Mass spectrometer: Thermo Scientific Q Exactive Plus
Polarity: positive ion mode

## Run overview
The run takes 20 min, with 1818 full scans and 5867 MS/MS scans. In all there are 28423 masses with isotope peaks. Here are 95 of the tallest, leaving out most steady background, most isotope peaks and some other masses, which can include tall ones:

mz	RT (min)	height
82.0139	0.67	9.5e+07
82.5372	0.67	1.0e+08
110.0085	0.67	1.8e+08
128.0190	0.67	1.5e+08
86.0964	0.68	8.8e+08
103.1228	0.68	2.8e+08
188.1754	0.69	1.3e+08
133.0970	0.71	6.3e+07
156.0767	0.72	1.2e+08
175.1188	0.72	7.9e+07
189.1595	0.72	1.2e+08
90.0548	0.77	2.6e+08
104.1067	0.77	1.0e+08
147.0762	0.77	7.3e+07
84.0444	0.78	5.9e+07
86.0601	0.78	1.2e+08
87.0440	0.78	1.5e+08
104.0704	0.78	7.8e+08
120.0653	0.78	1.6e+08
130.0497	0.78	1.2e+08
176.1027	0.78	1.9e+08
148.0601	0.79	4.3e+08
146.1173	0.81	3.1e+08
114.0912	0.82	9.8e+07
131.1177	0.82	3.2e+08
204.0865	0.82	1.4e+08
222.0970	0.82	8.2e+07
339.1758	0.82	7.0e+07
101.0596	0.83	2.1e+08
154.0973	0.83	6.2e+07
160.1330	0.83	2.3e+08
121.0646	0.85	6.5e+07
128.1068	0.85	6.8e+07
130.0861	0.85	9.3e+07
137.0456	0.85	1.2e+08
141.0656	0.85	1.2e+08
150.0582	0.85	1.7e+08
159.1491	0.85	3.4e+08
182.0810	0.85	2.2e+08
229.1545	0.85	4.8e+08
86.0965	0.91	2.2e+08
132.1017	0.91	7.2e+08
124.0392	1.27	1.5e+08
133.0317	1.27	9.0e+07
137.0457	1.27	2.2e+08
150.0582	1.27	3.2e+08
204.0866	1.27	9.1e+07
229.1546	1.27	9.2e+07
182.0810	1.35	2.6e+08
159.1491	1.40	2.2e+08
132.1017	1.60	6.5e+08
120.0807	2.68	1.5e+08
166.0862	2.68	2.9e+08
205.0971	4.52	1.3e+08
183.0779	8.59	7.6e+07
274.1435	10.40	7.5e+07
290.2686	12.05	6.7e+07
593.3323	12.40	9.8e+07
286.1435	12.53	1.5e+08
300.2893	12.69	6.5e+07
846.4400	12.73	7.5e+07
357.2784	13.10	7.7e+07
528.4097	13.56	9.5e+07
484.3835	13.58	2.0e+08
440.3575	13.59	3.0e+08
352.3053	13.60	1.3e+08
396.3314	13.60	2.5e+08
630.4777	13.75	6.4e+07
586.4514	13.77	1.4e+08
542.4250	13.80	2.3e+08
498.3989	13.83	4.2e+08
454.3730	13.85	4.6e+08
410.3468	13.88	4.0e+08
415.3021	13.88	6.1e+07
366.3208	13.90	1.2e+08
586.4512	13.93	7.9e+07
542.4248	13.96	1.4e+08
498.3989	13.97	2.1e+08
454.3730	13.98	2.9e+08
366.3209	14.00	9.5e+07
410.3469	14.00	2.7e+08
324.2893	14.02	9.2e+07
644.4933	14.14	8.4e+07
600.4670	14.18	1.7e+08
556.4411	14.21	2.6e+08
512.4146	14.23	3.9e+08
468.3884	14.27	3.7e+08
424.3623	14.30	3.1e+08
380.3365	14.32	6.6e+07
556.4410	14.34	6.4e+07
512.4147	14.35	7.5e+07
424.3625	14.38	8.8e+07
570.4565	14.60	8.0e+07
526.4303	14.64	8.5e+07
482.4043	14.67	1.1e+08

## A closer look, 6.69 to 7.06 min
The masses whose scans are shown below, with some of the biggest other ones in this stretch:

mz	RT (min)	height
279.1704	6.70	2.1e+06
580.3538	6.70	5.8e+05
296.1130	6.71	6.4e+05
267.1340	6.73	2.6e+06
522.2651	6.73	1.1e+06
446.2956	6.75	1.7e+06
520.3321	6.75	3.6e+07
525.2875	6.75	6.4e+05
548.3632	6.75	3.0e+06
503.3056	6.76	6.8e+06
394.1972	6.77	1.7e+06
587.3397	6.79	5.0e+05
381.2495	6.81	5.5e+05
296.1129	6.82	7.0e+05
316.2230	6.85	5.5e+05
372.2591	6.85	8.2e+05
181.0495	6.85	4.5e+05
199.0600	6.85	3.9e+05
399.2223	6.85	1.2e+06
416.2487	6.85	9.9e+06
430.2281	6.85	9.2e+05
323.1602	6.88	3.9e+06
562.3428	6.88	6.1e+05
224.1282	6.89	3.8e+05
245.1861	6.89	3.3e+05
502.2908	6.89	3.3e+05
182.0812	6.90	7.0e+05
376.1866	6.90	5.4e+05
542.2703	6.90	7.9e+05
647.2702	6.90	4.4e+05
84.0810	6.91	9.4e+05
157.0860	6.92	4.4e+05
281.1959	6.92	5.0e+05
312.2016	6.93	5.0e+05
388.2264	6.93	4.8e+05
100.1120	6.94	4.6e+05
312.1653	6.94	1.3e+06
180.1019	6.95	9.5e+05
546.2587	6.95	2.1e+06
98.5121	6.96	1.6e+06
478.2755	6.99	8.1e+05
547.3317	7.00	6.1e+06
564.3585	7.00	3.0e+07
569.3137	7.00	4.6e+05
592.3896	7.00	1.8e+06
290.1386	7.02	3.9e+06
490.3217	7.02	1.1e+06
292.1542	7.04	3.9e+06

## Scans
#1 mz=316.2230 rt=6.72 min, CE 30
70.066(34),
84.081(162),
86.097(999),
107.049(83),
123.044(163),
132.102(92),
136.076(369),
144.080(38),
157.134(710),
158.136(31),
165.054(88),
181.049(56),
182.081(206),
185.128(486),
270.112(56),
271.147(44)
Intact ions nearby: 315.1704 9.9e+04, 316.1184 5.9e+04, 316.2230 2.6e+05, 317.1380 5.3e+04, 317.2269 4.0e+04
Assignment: Likely formula C15H29N3O4 ([M+H]+, ion C15H30N3O4+). (p = 0.94).
Structure candidates for C15H29N3O4 [M+H]+, most likely first: Ala-Ile-Ile, CCC(C)C(NC(=O)C(NC(=O)C(C)N)C(C)CC)C(=O)O (8%); Ala-Ile-Leu, CCC(C)C(NC(=O)C(C)N)C(=O)NC(CC(C)C)C(=O)O (6%); Ala-Leu-Ile, CCC(C)C(NC(=O)C(CC(C)C)NC(=O)C(C)N)C(=O)O (5%); Ala-Leu-Leu, CC(C)CC(NC(=O)C(CC(C)C)NC(=O)C(C)N)C(=O)O (3%); not listed (78%)
Peak formulas, by exact mass: m/z 84.081 C5H10N+; m/z 86.097 C5H12N+; m/z 107.049 C7H7O+; m/z 123.044 C7H7O2+; m/z 132.102 C6H14NO2+; m/z 136.076 C8H10NO+; m/z 157.134 C8H17N2O+; m/z 165.054 C9H9O3+; m/z 185.128 C9H17N2O2+

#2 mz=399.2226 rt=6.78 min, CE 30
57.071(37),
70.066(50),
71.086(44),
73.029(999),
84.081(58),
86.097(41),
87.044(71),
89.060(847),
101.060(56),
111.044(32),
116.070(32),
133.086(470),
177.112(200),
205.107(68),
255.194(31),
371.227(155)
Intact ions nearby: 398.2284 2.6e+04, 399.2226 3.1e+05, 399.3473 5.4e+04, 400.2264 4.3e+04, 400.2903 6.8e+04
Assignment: Likely formula C17H34O10 ([M+H]+, ion C17H35O10+). (p = 0.91).
Structure candidates for C17H34O10 [M+H]+, most likely first: O=COCCOCCOCCOCCOCCOCCOCCOCCO (in silico) (17%); O=C(O)CCOCCOCCOCCOCCOCCOCCOCCO (15%); not listed (68%)
Peak formulas, by exact mass: m/z 71.086 C5H11+; m/z 73.029 C3H5O2+; m/z 87.044 C4H7O2+; m/z 89.060 C4H9O2+; m/z 101.060 C5H9O2+; m/z 133.086 C6H13O3+; m/z 177.112 C8H17O4+; m/z 205.107 C9H17O5+; m/z 371.227 C16H35O9+ (loss of CO)

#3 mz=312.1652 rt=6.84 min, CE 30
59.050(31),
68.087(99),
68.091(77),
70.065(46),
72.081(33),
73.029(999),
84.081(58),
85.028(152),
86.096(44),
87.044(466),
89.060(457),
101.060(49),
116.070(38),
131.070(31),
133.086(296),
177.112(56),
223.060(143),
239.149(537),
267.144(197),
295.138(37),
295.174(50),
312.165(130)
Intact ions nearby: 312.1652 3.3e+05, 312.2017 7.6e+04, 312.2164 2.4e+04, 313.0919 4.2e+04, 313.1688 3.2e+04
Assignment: The ion is C12H26NO8+. (p = 0.97).
Peak formulas, by exact mass: m/z 73.029 C3H5O2+; m/z 85.028 C4H5O2+; m/z 87.044 C4H7O2+; m/z 89.060 C4H9O2+; m/z 101.060 C5H9O2+; m/z 133.086 C6H13O3+; m/z 177.112 C8H17O4+; m/z 239.149 C10H23O6+ (loss of C2H3NO2); m/z 267.144 C11H23O7+ (loss of CH3NO); m/z 312.165 C12H26NO8+ (precursor)

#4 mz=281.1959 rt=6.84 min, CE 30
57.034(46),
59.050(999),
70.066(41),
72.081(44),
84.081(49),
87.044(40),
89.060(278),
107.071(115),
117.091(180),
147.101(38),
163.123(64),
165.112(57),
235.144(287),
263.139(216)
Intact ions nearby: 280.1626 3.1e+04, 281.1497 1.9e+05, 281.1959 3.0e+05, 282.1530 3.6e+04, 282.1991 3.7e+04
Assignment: Likely formula C13H28O6 ([M+H]+, ion C13H29O6+). (p = 0.95).
Structure candidates for C13H28O6 [M+H]+, most likely first: COCC(O)COC(C)COC(C)COC(C)CO (35%); not listed (65%)
Peak formulas, by exact mass: m/z 57.034 C3H5O+; m/z 59.050 C3H7O+; m/z 87.044 C4H7O2+; m/z 89.060 C4H9O2+; m/z 107.071 C4H11O3+; m/z 117.091 C6H13O2+; m/z 165.112 C7H17O4+

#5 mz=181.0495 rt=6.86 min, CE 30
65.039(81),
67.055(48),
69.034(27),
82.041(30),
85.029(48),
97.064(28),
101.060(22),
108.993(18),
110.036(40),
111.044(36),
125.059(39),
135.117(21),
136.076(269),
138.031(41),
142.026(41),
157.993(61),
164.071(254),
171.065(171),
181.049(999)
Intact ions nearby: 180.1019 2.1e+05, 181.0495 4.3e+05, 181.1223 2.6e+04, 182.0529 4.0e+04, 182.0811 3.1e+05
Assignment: The ion is C9H9O4+.

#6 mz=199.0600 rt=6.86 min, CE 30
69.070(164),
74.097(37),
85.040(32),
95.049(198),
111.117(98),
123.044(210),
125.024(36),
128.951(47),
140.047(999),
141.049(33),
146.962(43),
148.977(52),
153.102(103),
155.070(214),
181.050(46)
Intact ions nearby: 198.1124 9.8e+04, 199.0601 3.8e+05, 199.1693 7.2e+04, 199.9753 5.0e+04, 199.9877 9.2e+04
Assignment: Tentative: Syringic acid (C9H10O5, [M+H]+), COc1cc(C(=O)O)cc(OC)c1O, or a close isomer.
Peak formulas, by exact mass: m/z 95.049 C6H7O+; m/z 123.044 C7H7O2+ (loss of C2H4O3); m/z 125.024 C6H5O3+ (loss of C3H6O2); m/z 140.047 C7H8O3+•; m/z 155.070 C8H11O3+ (loss of CO2); m/z 181.050 C9H9O4+ (loss of H2O)

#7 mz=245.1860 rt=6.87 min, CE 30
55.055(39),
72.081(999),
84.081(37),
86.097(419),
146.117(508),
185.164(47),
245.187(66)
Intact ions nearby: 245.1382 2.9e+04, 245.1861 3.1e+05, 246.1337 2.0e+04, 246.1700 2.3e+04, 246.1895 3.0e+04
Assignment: Likely formula C12H24N2O3 ([M+H]+, ion C12H25N2O3+). (p = 1.00).
Peak formulas, by exact mass: m/z 72.081 C4H10N+; m/z 86.097 C5H12N+; m/z 146.117 C7H16NO2+ (loss of C5H9NO); m/z 185.164 C10H21N2O+ (loss of C2H4O2); m/z 245.187 C12H25N2O3+ (precursor)

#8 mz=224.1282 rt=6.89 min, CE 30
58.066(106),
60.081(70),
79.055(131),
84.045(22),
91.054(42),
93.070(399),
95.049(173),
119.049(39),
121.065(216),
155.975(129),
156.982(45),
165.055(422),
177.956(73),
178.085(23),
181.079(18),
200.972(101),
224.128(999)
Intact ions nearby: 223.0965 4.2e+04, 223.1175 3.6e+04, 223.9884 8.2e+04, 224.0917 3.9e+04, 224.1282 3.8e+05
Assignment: The ion is C12H18NO3+. (p = 1.00).
Peak formulas, by exact mass: m/z 58.066 C3H8N+; m/z 60.081 C3H10N+; m/z 79.055 C6H7+; m/z 84.045 C4H6NO+; m/z 91.054 C7H7+; m/z 93.070 C7H9+; m/z 95.049 C6H7O+; m/z 119.049 C8H7O+; m/z 121.065 C8H9O+; m/z 165.055 C9H9O3+ (loss of C3H9N); m/z 224.128 C12H18NO3+ (precursor)

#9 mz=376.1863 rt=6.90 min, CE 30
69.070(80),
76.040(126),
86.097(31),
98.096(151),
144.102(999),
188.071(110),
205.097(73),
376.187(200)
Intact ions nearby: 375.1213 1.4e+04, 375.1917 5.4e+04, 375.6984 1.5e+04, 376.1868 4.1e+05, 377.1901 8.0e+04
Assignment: Likely formula C19H25N3O5 ([M+H]+, ion C19H26N3O5+). (p = 0.99).
Structure candidates for C19H25N3O5 [M+H]+, most likely first: CCC(C)C(NCC(=O)O)C(=O)NC(Cc1c[nH]c2ccccc12)C(=O)O (in silico) (12%); not listed (88%)
Peak formulas, by exact mass: m/z 69.070 C5H9+; m/z 76.040 C2H6NO2+; m/z 98.096 C6H12N+; m/z 144.102 C7H14NO2+; m/z 188.071 C11H10NO2+; m/z 205.097 C11H13N2O2+; m/z 376.187 C19H26N3O5+ (precursor)

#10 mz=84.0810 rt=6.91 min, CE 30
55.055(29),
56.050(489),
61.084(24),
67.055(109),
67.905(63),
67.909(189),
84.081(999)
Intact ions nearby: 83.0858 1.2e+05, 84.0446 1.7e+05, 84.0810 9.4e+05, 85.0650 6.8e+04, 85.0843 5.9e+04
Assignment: The ion is C5H10N+. (p = 0.95).
Peak formulas, by exact mass: m/z 55.055 C4H7+ (loss of CH3N); m/z 56.050 C3H6N+ (loss of C2H4); m/z 67.055 C5H7+ (loss of NH3); m/z 84.081 C5H10N+ (precursor)

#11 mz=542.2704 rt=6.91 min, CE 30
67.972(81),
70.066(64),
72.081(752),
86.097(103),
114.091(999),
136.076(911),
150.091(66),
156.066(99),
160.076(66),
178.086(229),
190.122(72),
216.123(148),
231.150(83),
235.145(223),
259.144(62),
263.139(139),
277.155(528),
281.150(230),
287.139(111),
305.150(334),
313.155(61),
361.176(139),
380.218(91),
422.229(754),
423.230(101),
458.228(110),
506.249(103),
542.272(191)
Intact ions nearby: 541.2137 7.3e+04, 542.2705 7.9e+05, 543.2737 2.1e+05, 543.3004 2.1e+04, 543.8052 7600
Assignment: Likely formula C25H39N3O10 ([M+H]+, ion C25H40N3O10+). (p = 0.90).
Structure candidates for C25H39N3O10 [M+H]+, most likely first: CC(C)C(NC(=O)C(Cc1ccc(O)cc1)NC(=O)C(NC1OC(CO)C(O)C(O)C1O)C(C)C)C(=O)O (in silico) (15%); not listed (85%)
Peak formulas, by exact mass: m/z 70.066 C4H8N+; m/z 72.081 C4H10N+; m/z 86.097 C5H12N+; m/z 114.091 C6H12NO+; m/z 136.076 C8H10NO+; m/z 150.091 C9H12NO+; m/z 156.066 C7H10NO3+; m/z 160.076 C10H10NO+; m/z 178.086 C10H12NO2+; m/z 190.122 C12H16NO+; m/z 216.123 C10H18NO4+; m/z 231.150 C14H19N2O+; m/z 235.145 C13H19N2O2+; m/z 259.144 C15H19N2O2+; m/z 263.139 C14H19N2O3+; m/z 277.155 C15H21N2O3+; m/z 281.150 C14H21N2O4+; m/z 287.139 C16H19N2O3+; m/z 305.150 C16H21N2O4+; m/z 361.176 C19H25N2O5+; m/z 380.218 C19H30N3O5+; m/z 422.229 C21H32N3O6+; m/z 458.228 C24H32N3O6+; m/z 506.249 C25H36N3O8+ (loss of 2 H2O); m/z 542.272 C25H40N3O10+ (precursor)

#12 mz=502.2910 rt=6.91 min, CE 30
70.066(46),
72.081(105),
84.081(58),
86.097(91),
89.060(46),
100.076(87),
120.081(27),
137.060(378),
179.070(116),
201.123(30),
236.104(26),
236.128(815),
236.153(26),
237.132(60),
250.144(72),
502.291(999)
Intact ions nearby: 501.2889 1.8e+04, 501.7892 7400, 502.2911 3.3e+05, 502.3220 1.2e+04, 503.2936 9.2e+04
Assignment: The ion is C27H40N3O6+. (p = 1.00).
Peak formulas, by exact mass: m/z 70.066 C4H8N+; m/z 72.081 C4H10N+; m/z 84.081 C5H10N+; m/z 86.097 C5H12N+; m/z 100.076 C5H10NO+; m/z 137.060 C8H9O2+; m/z 179.070 C10H11O3+; m/z 236.128 C13H18NO3+; m/z 250.144 C14H20NO3+; m/z 502.291 C27H40N3O6+ (precursor)

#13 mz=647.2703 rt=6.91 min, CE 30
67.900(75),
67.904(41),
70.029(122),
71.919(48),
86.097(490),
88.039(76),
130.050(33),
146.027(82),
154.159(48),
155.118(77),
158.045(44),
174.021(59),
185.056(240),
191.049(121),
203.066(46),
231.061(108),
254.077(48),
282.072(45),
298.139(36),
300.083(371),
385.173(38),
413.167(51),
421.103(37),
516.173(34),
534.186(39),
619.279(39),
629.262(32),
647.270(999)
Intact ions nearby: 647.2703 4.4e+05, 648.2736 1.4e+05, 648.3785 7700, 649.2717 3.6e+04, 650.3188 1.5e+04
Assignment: Low-mass fragments fit 155.118 C8H15N2O+, 154.159 C10H20N+, 130.050 C5H8NO3+, 88.039 C3H6NO2+, 86.097 C5H12N+, 70.029 C3H4NO+. Commonly read as 86.097 (leucine or isoleucine immonium), though other structures fit. Formula candidates: C26H43N6O11S+, score 0.16.

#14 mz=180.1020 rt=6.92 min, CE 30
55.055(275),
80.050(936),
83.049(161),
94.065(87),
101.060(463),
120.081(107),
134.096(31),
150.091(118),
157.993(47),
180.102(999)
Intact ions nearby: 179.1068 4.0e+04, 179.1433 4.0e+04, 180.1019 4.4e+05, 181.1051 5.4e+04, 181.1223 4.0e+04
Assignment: The ion is C10H14NO2+. Possibly formed in the source. (p = 1.00).
Peak formulas, by exact mass: m/z 55.055 C4H7+; m/z 80.050 C5H6N+; m/z 83.049 C5H7O+ (loss of C5H7NO); m/z 94.065 C6H8N+ (loss of C4H6O2); m/z 101.060 C5H9O2+ (loss of C5H5N); m/z 120.081 C8H10N+ (loss of C2H4O2); m/z 150.091 C9H12NO+ (loss of CH2O); m/z 180.102 C10H14NO2+ (precursor)

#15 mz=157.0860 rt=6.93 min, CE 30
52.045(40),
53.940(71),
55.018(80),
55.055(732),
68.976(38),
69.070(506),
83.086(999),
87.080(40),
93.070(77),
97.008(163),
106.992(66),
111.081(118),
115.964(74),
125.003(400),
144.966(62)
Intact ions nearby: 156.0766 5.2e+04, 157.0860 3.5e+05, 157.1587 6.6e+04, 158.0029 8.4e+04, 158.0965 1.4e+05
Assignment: The ion is C8H13O3+. (p = 1.00).
Peak formulas, by exact mass: m/z 55.018 C3H3O+; m/z 55.055 C4H7+; m/z 69.070 C5H9+ (loss of C3H4O3); m/z 83.086 C6H11+ (loss of C2H2O3); m/z 87.080 C5H11O+ (loss of C3H2O2); m/z 93.070 C7H9+ (loss of CH2O2 + H2O); m/z 111.081 C7H11O+ (loss of CH2O2)

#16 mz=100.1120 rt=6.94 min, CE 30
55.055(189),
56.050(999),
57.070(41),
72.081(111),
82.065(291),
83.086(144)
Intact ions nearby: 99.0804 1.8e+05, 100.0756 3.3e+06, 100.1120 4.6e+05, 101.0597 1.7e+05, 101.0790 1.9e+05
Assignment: Likely formula C6H13N ([M+H]+, ion C6H14N+). (p = 0.98).
Structure candidates for C6H13N [M+H]+, most likely first: Cyclohexylamine, NC1CCCCC1 (44%); not listed (56%)
Peak formulas, by exact mass: m/z 55.055 C4H7+ (loss of C2H7N); m/z 56.050 C3H6N+ (loss of C3H8); m/z 57.070 C4H9+ (loss of C2H5N); m/z 72.081 C4H10N+ (loss of C2H4); m/z 83.086 C6H11+ (loss of NH3)

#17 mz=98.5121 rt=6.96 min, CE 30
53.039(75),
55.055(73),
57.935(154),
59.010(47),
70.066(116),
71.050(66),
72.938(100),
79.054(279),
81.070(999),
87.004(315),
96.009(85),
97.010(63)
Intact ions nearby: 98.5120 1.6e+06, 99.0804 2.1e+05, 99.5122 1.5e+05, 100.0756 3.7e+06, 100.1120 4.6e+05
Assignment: No confident match or formula.

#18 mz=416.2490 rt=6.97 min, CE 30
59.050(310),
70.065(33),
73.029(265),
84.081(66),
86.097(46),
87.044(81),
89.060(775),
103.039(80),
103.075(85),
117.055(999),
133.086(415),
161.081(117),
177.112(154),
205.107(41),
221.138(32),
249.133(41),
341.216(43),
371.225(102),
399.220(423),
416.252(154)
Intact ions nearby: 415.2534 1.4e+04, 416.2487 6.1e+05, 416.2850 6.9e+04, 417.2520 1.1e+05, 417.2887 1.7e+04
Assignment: Comes out with scan 2, and together they fit one molecule, C17H34O10, as [M+H]+ there and [M+NH4]+ here. So this ion is probably C17H38NO10+.
Structure candidates for C17H34O10 [M+NH4]+, most likely first: COC(=O)COCCOCCOCCOCCOCCOCCOCCO (21%); O=COCCOCCOCCOCCOCCOCCOCCOCCO (in silico) (10%); O=C(O)CCOCCOCCOCCOCCOCCOCCOCCO (5%); not listed (64%)
Peak formulas, by exact mass: m/z 59.050 C3H7O+; m/z 73.029 C3H5O2+; m/z 87.044 C4H7O2+; m/z 89.060 C4H9O2+; m/z 103.039 C4H7O3+; m/z 103.075 C5H11O2+; m/z 117.055 C5H9O3+; m/z 133.086 C6H13O3+; m/z 161.081 C7H13O4+; m/z 177.112 C8H17O4+; m/z 205.107 C9H17O5+; m/z 341.216 C15H33O8+ (loss of C2H5NO2); m/z 416.252 C17H38NO10+ (precursor)

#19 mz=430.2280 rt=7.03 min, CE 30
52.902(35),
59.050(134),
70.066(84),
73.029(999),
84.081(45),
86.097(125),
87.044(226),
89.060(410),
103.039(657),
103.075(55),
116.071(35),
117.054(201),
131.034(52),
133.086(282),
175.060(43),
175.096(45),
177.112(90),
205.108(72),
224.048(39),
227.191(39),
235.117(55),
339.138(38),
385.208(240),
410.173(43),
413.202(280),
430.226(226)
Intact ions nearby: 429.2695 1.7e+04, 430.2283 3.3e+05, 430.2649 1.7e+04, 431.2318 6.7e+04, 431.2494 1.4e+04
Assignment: Ion formula probably C17H36NO11+. (p = 0.73).
Peak formulas, by exact mass: m/z 59.050 C3H7O+; m/z 73.029 C3H5O2+; m/z 87.044 C4H7O2+; m/z 89.060 C4H9O2+; m/z 103.039 C4H7O3+; m/z 103.075 C5H11O2+; m/z 117.054 C5H9O3+; m/z 131.034 C5H7O4+; m/z 133.086 C6H13O3+; m/z 175.060 C7H11O5+; m/z 175.096 C8H15O4+; m/z 177.112 C8H17O4+; m/z 205.108 C9H17O5+; m/z 235.117 C10H19O6+; m/z 385.208 C16H33O10+ (loss of CH3NO); m/z 413.202 C17H33O11+ (loss of NH3); m/z 430.226 C17H36NO11+ (precursor)

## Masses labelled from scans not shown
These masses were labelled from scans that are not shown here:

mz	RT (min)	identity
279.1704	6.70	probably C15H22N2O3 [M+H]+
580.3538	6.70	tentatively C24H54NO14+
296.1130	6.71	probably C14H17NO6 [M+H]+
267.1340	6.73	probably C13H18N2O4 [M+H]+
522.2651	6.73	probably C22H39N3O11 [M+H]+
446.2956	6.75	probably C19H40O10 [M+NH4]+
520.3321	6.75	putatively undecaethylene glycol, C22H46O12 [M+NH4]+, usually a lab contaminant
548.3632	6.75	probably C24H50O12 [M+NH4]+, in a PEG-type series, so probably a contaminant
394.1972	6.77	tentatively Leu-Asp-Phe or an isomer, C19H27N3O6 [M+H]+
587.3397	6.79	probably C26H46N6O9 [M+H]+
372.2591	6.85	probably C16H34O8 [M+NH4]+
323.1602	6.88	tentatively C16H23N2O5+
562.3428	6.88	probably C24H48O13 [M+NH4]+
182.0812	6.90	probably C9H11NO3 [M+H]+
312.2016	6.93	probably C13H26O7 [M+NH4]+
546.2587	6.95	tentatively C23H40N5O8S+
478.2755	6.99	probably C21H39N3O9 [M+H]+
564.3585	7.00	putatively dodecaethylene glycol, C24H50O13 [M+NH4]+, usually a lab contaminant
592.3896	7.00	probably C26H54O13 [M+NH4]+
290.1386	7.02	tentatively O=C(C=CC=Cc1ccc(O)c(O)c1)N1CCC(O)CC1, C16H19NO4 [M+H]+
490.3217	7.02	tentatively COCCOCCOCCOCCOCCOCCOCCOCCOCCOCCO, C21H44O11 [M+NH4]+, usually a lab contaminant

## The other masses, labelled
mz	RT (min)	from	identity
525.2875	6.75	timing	probably [M+Na]+ of the molecule that gives 520.3321 (putatively undecaethylene glycol), usually a lab contaminant
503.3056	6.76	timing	probably [M+H]+ of the molecule that gives 520.3321 (putatively undecaethylene glycol), usually a lab contaminant
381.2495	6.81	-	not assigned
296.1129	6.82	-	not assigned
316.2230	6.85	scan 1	probably C15H29N3O4 [M+H]+
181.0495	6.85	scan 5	probably C9H9O4+
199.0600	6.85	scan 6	tentatively Syringic acid or an isomer, C9H10O5 [M+H]+
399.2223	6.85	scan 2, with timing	probably [M+H]+ of the molecule that gives 416.2487 (C17H34O10), in a PEG-type series, so probably a contaminant
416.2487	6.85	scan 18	probably C17H34O10 [M+NH4]+, in a PEG-type series, so probably a contaminant
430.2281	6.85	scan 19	tentatively C17H36NO11+
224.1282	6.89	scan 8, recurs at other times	C12H18NO3+ (perhaps background, or a peak's tail)
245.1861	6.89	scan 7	probably C12H24N2O3 [M+H]+
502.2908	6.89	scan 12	C27H40N3O6+
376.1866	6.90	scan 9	probably C19H25N3O5 [M+H]+
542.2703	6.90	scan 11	probably C25H39N3O10 [M+H]+
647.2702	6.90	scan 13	not assigned
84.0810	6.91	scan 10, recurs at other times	C5H10N+ (perhaps background, or a peak's tail)
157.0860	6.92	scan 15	C8H13O3+
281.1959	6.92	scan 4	probably C13H28O6 [M+H]+
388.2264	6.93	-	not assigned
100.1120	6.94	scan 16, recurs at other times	probably C6H13N [M+H]+ (perhaps background, or a peak's tail)
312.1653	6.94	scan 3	C12H26NO8+
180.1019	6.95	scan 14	C10H14NO2+
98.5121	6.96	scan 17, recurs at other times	not assigned (perhaps background, or a peak's tail)
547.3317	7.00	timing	probably [M+H]+ of the molecule that gives 564.3585 (putatively dodecaethylene glycol), usually a lab contaminant
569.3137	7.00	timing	probably [M+Na]+ of the molecule that gives 564.3585 (putatively dodecaethylene glycol), usually a lab contaminant
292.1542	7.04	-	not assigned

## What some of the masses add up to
- At 6.75 min, 3 masses probably come from one molecule, putatively undecaethylene glycol (C22H46O12), usually a lab contaminant: 520.3321 [M+NH4]+, 503.3056 [M+H]+ and 525.2875 [M+Na]+.
- At 6.85 min, 2 masses probably come from one molecule, C17H34O10, in a PEG-type series, so probably a contaminant: 416.2487 [M+NH4]+ and 399.2223 [M+H]+.
- At 7.00 min, 3 masses probably come from one molecule, putatively dodecaethylene glycol (C24H50O13), usually a lab contaminant: 564.3585 [M+NH4]+, 547.3317 [M+H]+ and 569.3137 [M+Na]+.